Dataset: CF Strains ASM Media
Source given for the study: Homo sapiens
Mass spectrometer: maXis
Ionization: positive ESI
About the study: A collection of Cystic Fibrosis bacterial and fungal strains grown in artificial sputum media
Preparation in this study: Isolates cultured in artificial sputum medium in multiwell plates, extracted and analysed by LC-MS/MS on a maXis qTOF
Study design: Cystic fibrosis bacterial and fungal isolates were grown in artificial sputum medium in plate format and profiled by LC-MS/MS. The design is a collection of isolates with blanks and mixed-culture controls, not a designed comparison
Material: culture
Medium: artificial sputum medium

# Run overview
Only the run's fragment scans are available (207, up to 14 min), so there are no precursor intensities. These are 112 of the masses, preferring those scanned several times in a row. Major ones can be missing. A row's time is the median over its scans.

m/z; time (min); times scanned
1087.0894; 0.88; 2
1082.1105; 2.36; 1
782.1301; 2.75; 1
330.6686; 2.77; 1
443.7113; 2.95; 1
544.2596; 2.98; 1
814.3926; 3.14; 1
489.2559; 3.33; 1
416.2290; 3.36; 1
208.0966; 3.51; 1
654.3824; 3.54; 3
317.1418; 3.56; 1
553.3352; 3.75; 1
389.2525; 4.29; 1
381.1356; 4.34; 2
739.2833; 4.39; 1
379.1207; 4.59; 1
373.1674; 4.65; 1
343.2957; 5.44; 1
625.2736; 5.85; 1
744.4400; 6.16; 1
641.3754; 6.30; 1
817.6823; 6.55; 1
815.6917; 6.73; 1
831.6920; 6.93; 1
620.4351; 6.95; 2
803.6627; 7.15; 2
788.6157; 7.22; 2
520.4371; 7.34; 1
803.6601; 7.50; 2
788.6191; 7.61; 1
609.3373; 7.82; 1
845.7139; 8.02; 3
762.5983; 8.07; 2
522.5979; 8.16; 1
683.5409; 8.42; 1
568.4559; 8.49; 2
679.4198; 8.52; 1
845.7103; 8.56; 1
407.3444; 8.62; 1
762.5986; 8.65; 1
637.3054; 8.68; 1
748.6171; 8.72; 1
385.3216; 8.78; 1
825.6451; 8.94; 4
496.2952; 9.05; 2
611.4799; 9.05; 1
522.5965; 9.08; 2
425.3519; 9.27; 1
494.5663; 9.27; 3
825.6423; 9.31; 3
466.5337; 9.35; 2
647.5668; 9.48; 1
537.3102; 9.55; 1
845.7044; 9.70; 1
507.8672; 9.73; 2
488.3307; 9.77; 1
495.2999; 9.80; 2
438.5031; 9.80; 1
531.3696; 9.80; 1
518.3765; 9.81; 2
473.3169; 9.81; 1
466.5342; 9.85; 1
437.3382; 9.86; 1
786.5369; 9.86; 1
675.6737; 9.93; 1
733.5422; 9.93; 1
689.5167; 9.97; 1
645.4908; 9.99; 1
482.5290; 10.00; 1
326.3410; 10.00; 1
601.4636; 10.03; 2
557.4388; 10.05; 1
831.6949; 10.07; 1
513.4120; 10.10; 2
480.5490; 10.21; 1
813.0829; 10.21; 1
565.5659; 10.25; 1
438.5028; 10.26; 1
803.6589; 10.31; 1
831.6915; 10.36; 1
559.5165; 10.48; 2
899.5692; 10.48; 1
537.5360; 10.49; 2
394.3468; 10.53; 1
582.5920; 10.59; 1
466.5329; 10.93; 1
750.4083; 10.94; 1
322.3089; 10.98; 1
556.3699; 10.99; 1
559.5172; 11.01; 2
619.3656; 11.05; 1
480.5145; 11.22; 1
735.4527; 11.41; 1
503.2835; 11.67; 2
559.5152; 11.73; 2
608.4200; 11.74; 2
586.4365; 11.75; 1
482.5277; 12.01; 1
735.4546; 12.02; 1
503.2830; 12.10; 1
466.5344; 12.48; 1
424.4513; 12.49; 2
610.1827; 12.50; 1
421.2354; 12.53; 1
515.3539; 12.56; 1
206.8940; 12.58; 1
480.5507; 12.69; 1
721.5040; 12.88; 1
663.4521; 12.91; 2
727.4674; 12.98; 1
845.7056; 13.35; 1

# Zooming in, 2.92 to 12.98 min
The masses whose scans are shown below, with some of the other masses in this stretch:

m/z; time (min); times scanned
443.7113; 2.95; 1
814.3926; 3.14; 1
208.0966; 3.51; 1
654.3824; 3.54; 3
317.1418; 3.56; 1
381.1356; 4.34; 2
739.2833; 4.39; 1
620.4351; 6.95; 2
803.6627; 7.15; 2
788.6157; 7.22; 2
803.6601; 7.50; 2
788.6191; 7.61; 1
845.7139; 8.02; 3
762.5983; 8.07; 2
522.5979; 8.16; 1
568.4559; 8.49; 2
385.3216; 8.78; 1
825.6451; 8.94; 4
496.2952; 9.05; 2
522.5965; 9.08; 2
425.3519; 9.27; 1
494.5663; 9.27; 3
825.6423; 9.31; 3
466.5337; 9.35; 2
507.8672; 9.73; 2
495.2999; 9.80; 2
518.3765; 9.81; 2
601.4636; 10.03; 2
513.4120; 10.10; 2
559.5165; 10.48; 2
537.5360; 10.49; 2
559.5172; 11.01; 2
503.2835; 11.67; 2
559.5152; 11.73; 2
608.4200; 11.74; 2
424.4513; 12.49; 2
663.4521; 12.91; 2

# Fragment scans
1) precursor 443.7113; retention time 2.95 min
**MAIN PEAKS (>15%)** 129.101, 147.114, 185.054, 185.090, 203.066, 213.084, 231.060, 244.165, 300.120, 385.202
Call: No confident formula. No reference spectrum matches.

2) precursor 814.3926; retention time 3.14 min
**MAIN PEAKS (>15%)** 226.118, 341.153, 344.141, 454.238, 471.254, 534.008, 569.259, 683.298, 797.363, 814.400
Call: Neutral losses: NH3 to 797.363. No confident formula. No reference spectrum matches.

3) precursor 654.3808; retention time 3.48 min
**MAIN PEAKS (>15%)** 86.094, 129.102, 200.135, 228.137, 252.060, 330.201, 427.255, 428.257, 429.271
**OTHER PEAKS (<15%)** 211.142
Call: Best ion formula, uncertain: C30H52N7O9+.
Structure candidates for C30H51N7O9 [M+H]+, most likely first: CCC(C)C(NC(=O)C(N)CC(N)=O)C(=O)N1CCCC1C(=O)N1CCCC1C(=O)NC(CC(C)C)C(=O)NC(C(=O)O)C(C)O (13%); CC(C)CC(NC(=O)C1CCCN1C(=O)C1CCCN1C(=O)C(CC(C)C)NC(=O)C(N)CC(N)=O)C(=O)NC(C(=O)O)C(C)O (6%); other (81%)

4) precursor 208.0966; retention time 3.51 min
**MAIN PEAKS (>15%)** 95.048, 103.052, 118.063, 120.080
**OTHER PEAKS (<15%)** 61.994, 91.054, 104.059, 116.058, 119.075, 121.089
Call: Best ion formula, uncertain: C11H14NO3+. This ion alone may not settle the call.

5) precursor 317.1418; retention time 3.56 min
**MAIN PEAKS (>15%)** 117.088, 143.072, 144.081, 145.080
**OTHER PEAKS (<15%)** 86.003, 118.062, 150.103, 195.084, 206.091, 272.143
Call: By mass alone: 144.081 C10H10N+. No confident formula. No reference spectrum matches.

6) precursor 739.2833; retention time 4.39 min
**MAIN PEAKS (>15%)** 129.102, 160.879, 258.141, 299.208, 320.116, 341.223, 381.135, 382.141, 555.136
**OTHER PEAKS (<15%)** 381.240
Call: Candidate ion formulas, none certain: C37H47N4O8S2+, score 0.15. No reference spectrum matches.

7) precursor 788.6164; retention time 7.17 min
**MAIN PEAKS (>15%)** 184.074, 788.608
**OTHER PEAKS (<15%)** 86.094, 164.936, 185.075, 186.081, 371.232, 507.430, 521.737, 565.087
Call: Lipid: PC 36:1 (C44H86NO8P, [M+H]+).

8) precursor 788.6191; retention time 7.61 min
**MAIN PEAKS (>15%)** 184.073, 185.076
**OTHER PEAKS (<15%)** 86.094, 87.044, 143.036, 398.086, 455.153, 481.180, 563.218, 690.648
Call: phosphatidylcholine; PC 36:1; C44H86NO8P; [M+H]+.

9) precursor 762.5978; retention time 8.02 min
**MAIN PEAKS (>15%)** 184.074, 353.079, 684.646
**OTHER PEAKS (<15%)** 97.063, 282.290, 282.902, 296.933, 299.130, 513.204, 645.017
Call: phosphatidylcholine; PC 34:0; C42H84NO8P; [M+H]+.

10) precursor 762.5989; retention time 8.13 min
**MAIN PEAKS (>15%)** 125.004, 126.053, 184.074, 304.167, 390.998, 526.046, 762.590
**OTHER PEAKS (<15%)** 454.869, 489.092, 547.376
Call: [M+H]+ of PC 34:0, C42H84NO8P (rule-based lipid annotation).

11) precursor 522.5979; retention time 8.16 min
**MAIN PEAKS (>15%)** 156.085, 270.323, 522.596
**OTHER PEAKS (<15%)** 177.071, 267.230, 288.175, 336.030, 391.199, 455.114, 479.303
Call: Best ion formula, uncertain: C36H76N+. Much of the strong signal is not assigned to this ion.

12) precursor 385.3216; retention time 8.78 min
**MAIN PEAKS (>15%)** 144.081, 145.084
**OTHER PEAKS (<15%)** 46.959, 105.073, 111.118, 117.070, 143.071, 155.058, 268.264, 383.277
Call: Assigned product ions: 144.081 C10H10N+, 117.070 C9H9+. [M+H]+ of C25H40N2O; probably tryptamine-C15:0, CCCCCCCCCCCCCCC(=O)NCCc1c[nH]c2ccccc12 or a near isomer. Class: Indoles and derivatives.
Structure candidates for C25H40N2O [M+H]+, most likely first: tryptamine-C15:0, CCCCCCCCCCCCCCC(=O)NCCc1c[nH]c2ccccc12 (31%); other (69%)

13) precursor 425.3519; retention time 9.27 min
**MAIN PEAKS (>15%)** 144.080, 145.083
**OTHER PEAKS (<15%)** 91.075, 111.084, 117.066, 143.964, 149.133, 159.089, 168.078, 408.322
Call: Assigned product ions: 149.133 C11H17+, 144.080 C10H10N+. Likely formula C28H44N2O ([M+H]+, ion C28H45N2O+). Class: Indoles and derivatives.

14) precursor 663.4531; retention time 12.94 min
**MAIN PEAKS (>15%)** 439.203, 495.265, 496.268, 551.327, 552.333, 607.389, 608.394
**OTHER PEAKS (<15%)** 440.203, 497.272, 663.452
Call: Level 2: Tris(2,4-di-tert-butylphenyl)phosphate | C42H63O4P | [M+H]+ | CC(C)(C)c1ccc(OP(=O)(Oc2ccc(C(C)(C)C)cc2C(C)(C)C)Oc2ccc(C(C)(C)C)cc2C(C)(C)C)c(C(C)(C)C)c1. (Organic acids and derivatives > Organic phosphoric acids and derivatives)

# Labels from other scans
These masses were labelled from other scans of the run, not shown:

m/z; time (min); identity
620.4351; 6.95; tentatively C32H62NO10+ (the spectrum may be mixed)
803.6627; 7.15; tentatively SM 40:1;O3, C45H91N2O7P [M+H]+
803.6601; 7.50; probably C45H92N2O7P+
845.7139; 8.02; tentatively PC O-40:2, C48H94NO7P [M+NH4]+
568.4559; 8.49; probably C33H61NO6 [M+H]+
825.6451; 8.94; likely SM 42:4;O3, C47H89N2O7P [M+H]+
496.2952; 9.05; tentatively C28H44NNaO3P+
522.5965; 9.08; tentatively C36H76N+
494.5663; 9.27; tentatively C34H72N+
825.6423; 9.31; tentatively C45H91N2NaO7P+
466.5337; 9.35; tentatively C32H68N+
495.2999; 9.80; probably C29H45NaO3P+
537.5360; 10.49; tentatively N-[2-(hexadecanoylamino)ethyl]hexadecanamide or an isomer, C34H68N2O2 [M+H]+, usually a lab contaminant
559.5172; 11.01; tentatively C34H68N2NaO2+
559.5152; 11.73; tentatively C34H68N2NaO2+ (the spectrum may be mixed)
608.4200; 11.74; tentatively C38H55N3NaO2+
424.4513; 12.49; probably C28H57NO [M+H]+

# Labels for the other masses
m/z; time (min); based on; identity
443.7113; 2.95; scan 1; unknown
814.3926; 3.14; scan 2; unknown
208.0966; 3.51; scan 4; tentatively C11H14NO3+
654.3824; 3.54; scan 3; tentatively C30H52N7O9+
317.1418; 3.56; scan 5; unknown
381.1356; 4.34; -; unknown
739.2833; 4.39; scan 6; unknown
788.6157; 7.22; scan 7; PC 36:1, C44H86NO8P [M+H]+
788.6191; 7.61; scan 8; PC 36:1, C44H86NO8P [M+H]+
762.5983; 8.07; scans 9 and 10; PC 34:0, C42H84NO8P [M+H]+
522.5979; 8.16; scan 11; tentatively C36H76N+ (the spectrum may be mixed)
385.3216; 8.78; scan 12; likely tryptamine-C15:0 or an isomer, C25H40N2O [M+H]+
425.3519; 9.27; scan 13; probably C28H44N2O [M+H]+
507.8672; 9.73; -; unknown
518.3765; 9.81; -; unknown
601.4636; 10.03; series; likely a PEG-type polymer or detergent, in a series with steps of C2H4O
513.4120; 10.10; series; likely a PEG-type polymer or detergent, in a series with steps of C2H4O
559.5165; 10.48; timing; probably [M+Na]+ of the molecule that gives 537.5360 (tentatively N-[2-(hexadecanoylamino)ethyl]hexadecanamide or an isomer), usually a lab contaminant
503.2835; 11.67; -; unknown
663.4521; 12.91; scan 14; putatively Tris(2,4-di-tert-butylphenyl)phosphate, C42H63O4P [M+H]+, usually a lab contaminant

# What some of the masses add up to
- At 10.49 min, 2 masses probably come from one molecule, tentatively N-[2-(hexadecanoylamino)ethyl]hexadecanamide or an isomer (C34H68N2O2), usually a lab contaminant: 537.5360 [M+H]+ and 559.5165 [M+Na]+.